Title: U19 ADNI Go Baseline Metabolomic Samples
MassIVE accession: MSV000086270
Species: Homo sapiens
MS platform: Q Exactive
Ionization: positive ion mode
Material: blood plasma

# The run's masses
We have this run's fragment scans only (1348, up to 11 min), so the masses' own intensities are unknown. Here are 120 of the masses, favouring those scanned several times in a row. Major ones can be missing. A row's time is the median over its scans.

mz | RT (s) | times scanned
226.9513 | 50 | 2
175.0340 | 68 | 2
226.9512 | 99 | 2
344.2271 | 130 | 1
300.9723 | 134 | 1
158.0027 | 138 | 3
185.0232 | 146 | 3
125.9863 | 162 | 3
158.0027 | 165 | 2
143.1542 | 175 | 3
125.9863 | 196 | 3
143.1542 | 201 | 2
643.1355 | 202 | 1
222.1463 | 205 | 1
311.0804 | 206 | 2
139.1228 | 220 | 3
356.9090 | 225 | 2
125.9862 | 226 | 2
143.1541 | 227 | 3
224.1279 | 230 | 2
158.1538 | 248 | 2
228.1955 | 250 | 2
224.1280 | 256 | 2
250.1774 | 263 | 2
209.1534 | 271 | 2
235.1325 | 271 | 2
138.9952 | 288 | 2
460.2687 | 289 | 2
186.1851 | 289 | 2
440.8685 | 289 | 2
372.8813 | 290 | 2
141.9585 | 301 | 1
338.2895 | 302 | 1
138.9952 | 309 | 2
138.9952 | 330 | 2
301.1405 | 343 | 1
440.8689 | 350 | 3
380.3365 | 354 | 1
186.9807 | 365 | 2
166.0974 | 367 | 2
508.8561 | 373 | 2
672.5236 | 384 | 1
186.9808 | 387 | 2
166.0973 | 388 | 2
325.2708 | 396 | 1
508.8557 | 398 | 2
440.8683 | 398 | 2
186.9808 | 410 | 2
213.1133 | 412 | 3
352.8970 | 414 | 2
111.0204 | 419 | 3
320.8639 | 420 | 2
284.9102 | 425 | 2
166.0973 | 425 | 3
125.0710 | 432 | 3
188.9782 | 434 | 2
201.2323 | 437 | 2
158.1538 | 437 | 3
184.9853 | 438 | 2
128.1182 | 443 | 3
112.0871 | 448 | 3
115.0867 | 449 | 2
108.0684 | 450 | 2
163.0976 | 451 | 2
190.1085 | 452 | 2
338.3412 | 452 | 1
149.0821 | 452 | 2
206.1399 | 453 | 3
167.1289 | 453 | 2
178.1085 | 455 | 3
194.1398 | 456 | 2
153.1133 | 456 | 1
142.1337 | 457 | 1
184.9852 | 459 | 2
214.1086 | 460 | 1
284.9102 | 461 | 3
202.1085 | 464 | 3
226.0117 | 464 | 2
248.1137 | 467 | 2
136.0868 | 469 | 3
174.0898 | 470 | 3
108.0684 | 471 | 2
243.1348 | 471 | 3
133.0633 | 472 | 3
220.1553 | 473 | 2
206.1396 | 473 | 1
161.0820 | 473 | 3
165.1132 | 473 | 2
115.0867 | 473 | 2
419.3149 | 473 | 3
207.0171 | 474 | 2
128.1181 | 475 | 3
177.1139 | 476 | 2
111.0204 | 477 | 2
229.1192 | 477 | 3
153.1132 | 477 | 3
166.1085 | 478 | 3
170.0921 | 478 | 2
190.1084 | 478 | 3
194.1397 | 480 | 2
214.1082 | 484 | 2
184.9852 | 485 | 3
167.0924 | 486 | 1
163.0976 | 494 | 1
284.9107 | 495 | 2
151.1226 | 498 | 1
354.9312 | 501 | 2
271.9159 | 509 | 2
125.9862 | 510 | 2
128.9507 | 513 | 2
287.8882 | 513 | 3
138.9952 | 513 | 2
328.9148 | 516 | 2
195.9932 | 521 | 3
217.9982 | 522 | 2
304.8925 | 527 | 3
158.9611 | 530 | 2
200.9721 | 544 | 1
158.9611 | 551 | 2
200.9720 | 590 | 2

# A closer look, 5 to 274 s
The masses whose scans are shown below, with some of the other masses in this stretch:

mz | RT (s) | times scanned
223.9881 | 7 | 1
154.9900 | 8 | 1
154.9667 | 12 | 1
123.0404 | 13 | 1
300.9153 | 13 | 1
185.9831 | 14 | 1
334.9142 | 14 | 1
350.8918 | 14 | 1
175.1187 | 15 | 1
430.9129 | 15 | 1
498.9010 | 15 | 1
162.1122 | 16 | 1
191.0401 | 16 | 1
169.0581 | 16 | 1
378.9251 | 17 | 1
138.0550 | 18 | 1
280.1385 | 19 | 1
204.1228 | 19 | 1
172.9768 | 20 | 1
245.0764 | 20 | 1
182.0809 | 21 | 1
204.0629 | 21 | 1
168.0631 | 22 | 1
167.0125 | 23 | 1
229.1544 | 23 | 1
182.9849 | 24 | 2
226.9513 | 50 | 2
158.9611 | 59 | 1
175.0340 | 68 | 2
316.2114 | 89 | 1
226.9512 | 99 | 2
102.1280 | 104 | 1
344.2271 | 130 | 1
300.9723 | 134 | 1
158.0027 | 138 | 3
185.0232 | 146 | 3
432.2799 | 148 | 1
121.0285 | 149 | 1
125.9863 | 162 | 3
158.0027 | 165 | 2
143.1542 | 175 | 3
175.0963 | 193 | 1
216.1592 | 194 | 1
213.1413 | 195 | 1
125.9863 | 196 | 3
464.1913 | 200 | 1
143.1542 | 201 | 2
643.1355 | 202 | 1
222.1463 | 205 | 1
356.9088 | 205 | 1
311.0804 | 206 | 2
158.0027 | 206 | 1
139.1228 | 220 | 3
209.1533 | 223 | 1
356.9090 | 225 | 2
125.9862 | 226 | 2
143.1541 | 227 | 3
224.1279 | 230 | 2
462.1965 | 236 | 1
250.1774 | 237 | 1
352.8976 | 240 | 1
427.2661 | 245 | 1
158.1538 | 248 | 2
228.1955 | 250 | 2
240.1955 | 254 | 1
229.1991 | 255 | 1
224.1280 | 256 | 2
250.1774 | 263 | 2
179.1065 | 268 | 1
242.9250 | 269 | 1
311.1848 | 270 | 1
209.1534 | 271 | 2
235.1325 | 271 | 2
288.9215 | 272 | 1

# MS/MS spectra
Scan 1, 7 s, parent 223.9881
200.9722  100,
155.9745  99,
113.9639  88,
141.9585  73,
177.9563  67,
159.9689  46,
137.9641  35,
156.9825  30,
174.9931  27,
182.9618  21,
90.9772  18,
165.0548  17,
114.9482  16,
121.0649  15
Likely inorganic or metal-containing ion.

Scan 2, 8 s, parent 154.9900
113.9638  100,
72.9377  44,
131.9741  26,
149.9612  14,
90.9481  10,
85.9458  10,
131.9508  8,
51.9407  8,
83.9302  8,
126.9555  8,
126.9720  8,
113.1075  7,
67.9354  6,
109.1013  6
Likely inorganic or metal-containing ion.

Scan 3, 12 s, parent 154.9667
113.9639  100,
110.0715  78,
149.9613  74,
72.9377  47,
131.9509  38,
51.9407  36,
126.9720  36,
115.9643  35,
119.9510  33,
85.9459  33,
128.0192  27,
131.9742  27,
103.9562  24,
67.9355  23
Likely inorganic or metal-containing ion.

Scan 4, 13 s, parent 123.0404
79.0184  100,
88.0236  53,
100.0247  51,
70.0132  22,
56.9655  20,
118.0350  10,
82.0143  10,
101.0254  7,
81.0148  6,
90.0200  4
Likely magnesium adduct ion: MgC4H7N2O+. A better scan would help confirm this.

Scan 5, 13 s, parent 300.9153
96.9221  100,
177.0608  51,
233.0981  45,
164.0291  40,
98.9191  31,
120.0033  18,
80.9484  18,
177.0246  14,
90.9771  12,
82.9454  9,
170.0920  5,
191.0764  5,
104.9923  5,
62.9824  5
Likely inorganic or metal-containing ion. A better scan would help confirm this.

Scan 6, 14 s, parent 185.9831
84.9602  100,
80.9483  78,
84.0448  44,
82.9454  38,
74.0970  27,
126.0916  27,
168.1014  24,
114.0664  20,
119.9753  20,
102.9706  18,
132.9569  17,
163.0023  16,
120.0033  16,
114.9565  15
Likely inorganic or metal-containing ion.

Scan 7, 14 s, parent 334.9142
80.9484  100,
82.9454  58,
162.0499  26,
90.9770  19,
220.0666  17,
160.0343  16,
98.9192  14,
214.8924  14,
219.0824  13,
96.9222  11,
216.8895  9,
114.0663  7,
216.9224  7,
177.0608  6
Likely inorganic or metal-containing ion. A better scan would help confirm this.

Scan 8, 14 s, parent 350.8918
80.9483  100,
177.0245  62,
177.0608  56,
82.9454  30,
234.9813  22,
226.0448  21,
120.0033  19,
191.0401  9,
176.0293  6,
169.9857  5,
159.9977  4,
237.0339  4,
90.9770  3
Likely inorganic or metal-containing ion. A better scan would help confirm this.

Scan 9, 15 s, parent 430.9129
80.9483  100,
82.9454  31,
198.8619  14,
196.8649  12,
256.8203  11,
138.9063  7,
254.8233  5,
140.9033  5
Likely salt cluster ion.

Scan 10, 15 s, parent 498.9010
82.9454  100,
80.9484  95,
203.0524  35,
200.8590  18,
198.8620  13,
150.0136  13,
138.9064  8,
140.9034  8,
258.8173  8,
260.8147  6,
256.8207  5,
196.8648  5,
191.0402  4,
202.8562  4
Likely salt cluster ion.

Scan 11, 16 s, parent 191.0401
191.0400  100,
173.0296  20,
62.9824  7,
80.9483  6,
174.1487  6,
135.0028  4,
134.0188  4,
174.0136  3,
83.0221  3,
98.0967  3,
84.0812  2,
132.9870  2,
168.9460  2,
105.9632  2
Losses from the precursor: NH3 to 174.0136, H2O to 173.0296.

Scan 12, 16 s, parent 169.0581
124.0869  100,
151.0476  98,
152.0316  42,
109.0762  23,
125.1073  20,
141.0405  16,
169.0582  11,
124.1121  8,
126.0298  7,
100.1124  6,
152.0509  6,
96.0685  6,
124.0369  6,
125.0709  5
Ion formula C5H10N2NaO3+; adduct and structure open.
Peak formulas, by exact mass:
m/z 124.0369 C4H7NNaO2+ loss of CH3NO
m/z 151.0476 C5H8N2NaO2+ loss of H2O
m/z 152.0316 C5H7NNaO3+ loss of NH3
m/z 169.0582 C5H10N2NaO3+ (precursor)

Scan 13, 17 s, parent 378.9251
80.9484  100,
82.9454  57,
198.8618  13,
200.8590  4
Likely inorganic or metal-containing ion.

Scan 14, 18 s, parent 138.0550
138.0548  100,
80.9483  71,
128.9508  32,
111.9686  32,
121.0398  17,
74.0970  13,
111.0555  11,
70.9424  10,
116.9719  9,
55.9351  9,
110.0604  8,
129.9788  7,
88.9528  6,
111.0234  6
Best ion formula, uncertain: C7H8NO2+.

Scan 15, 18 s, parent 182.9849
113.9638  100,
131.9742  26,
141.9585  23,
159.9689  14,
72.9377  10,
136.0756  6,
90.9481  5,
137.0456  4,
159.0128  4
Likely inorganic or metal-containing ion.

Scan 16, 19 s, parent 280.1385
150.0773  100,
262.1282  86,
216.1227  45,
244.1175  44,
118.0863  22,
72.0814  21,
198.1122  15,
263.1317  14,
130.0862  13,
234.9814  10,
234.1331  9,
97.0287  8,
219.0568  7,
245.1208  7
C11H22NO7+; most likely C11H21NO7 as [M+H]+. No structure assigned. Likely class: Carboxylic acids and derivatives.
Ranked candidates for C11H21NO7 [M+H]+:
N-(1-Deoxy-1-fructosyl)valine, CC(C)C(NCC1(O)OC(CO)C(O)C1O)C(=O)O (0.12)
N-(1-deoxy-fructopyranos-1-yl)-valine betaine, CC(C)C(NCC1(O)OCC(O)C(O)C1O)C(=O)O (0.10)
CC(C)C(NCC(=O)C(O)C(O)C(O)CO)C(=O)O (0.07)
something else (0.71)
Peak formulas, by exact mass:
m/z 72.0814 C4H10N+
m/z 97.0287 C5H5O2+
m/z 118.0863 C5H12NO2+ loss of C6H10O5
m/z 130.0862 C6H12NO2+ loss of C5H10O5
m/z 198.1122 C10H16NO3+
m/z 216.1227 C10H18NO4+ loss of CH2O2 + H2O
m/z 234.1331 C10H20NO5+ loss of CH2O2
m/z 244.1175 C11H18NO5+ loss of 2 H2O
m/z 262.1282 C11H20NO6+ loss of H2O

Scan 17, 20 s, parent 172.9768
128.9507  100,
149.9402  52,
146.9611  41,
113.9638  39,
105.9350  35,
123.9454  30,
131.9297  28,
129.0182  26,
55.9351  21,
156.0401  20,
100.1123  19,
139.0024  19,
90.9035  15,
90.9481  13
Likely inorganic or metal-containing ion.

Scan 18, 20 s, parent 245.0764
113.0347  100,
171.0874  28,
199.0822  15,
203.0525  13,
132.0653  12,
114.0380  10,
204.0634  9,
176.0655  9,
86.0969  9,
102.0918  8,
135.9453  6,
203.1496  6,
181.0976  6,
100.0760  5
C9H13N2O6+; most likely C9H12N2O6 as [M+H]+. No structure assigned.
Peak formulas, by exact mass:
m/z 100.0760 C5H10NO+ loss of C4H3NO5
m/z 113.0347 C4H5N2O2+ loss of C5H8O4
m/z 132.0653 C5H10NO3+ loss of C4H3NO3

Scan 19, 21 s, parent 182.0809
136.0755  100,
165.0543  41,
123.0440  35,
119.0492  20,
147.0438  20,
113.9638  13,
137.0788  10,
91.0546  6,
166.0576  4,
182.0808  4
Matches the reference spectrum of Tyrosine. Formula C9H11NO3, ion [M+H]+, structure NC(Cc1ccc(O)cc1)C(=O)O. Isomers are not excluded. Class: Carboxylic acids and derivatives.
Peak formulas, by exact mass:
m/z 91.0546 C7H7+ loss of C2H5NO3
m/z 119.0492 C8H7O+ loss of CH5NO2
m/z 123.0440 C7H7O2+ loss of C2H5NO
m/z 136.0755 C8H10NO+ loss of CH2O2
m/z 147.0438 C9H7O2+ loss of H2O + NH3
m/z 165.0543 C9H9O3+ loss of NH3
m/z 182.0808 C9H12NO3+ (precursor)

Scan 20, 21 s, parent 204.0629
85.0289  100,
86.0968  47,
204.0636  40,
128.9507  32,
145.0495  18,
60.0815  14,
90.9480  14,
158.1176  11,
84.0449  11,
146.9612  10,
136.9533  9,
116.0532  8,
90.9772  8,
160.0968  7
Comes out with scan 19, and together they fit one molecule, C9H11NO3, as [M+H]+ there and [M+Na]+ here. The ion is then C9H11NNaO3+.

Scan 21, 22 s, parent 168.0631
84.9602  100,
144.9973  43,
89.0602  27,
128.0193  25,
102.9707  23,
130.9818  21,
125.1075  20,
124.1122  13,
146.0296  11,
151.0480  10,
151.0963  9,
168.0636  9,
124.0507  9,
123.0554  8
Best ion formula, uncertain: C6H11NNaO3+. This ion alone may not settle the call. Some main peaks are unassigned, so the spectrum may be mixed.

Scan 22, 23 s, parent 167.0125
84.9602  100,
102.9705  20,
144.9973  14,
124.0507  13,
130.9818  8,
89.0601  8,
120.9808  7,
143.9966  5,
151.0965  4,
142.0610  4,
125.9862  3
Likely inorganic or metal-containing ion.

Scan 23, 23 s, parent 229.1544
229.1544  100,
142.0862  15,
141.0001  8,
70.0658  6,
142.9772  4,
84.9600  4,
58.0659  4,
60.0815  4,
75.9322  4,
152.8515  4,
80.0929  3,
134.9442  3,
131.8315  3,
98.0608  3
Best ion formula, uncertain: C11H21N2O3+.

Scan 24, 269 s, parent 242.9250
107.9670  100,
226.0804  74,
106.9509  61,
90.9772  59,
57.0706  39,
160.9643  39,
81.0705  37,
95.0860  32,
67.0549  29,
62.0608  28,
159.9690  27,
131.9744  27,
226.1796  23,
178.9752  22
Likely inorganic or metal-containing ion. A better scan would help confirm this.

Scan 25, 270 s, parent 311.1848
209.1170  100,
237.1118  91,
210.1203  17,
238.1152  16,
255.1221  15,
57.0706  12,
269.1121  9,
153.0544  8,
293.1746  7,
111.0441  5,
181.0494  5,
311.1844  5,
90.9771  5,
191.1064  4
C17H27O5+; most likely C17H26O5 as [M+H]+. No structure assigned.
Peak formulas, by exact mass:
m/z 57.0706 C4H9+
m/z 111.0441 C6H7O2+
m/z 153.0544 C8H9O3+ loss of C9H18O2
m/z 181.0494 C9H9O4+ loss of C8H18O
m/z 209.1170 C12H17O3+ loss of C5H10O2
m/z 237.1118 C13H17O4+ loss of C4H10O
m/z 255.1221 C13H19O5+ loss of C4H8
m/z 293.1746 C17H25O4+ loss of H2O
m/z 311.1844 C17H27O5+ (precursor)

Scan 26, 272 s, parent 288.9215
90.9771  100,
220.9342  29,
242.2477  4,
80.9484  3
Likely inorganic or metal-containing ion.

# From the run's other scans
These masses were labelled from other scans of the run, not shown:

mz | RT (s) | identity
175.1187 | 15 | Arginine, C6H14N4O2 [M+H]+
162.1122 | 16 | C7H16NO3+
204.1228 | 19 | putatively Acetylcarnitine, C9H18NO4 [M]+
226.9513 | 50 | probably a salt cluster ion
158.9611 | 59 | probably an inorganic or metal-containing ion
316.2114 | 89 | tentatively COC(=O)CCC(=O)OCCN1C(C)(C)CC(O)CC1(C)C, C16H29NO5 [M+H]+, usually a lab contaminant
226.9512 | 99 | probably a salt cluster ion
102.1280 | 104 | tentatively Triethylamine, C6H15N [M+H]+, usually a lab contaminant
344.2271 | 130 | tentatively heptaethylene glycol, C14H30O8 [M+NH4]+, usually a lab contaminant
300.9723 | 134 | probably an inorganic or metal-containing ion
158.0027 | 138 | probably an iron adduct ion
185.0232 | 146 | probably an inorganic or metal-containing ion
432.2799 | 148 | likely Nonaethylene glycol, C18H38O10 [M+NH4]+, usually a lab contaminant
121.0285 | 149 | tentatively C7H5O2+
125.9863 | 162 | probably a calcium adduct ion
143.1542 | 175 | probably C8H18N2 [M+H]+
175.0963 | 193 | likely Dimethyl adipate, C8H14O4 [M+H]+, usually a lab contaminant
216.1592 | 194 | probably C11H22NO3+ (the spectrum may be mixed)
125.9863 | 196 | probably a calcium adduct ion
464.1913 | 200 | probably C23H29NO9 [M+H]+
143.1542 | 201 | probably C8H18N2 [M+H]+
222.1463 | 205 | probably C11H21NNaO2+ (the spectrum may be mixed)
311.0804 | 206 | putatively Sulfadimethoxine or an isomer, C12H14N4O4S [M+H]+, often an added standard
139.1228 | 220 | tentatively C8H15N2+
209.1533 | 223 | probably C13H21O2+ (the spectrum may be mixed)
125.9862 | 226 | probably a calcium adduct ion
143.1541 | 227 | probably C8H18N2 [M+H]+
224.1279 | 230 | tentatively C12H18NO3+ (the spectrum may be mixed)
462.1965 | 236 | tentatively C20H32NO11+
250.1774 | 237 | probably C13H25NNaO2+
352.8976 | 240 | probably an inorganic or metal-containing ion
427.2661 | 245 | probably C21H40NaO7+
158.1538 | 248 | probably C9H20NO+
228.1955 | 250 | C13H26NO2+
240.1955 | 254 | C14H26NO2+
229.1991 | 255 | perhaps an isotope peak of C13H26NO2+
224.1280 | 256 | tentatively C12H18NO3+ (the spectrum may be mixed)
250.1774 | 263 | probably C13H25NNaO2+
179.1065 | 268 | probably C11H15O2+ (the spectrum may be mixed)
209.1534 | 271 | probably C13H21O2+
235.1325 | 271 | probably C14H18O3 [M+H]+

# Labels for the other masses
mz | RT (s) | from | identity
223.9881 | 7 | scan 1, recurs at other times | probably an inorganic or metal-containing ion (perhaps background, or a peak's tail)
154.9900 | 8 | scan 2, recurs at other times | probably an inorganic or metal-containing ion (perhaps background, or a peak's tail)
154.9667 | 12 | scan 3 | probably an inorganic or metal-containing ion
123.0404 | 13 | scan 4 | probably a magnesium adduct ion
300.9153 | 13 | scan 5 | probably an inorganic or metal-containing ion
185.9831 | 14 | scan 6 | probably an inorganic or metal-containing ion
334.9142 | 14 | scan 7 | probably an inorganic or metal-containing ion
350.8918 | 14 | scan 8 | probably an inorganic or metal-containing ion
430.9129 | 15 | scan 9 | probably a salt cluster ion
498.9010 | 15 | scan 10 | probably a salt cluster ion
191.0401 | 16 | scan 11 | no label
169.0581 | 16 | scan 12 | C5H10N2NaO3+
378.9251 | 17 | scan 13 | probably an inorganic or metal-containing ion
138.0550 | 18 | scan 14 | tentatively C7H8NO2+
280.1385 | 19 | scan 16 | probably C11H21NO7 [M+H]+
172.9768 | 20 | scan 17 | probably an inorganic or metal-containing ion
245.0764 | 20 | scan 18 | probably C9H12N2O6 [M+H]+
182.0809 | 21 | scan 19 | putatively Tyrosine, C9H11NO3 [M+H]+
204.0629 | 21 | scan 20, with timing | probably [M+Na]+ of the molecule that gives 182.0809 (putatively Tyrosine)
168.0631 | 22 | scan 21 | tentatively C6H11NNaO3+ (the spectrum may be mixed)
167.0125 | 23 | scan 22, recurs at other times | probably an inorganic or metal-containing ion (perhaps background, or a peak's tail)
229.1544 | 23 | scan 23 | tentatively C11H21N2O3+
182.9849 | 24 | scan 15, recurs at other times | probably an inorganic or metal-containing ion (perhaps background, or a peak's tail)
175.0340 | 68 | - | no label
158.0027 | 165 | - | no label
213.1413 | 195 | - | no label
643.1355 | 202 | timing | probably [2M+Na]+ of the molecule that gives 311.0804 (putatively Sulfadimethoxine or an isomer), often an added standard
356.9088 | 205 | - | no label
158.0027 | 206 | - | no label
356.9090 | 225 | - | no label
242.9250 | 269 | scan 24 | probably an inorganic or metal-containing ion
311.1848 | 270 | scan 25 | probably C17H26O5 [M+H]+
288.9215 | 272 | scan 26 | probably an inorganic or metal-containing ion

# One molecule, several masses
- At 21 s, 2 masses probably come from one molecule, putatively Tyrosine (C9H11NO3): 182.0809 [M+H]+ and 204.0629 [M+Na]+.
- At 206 s, 2 masses probably come from one molecule, putatively Sulfadimethoxine or an isomer (C12H14N4O4S), often an added standard: 311.0804 [M+H]+ and 643.1355 [2M+Na]+.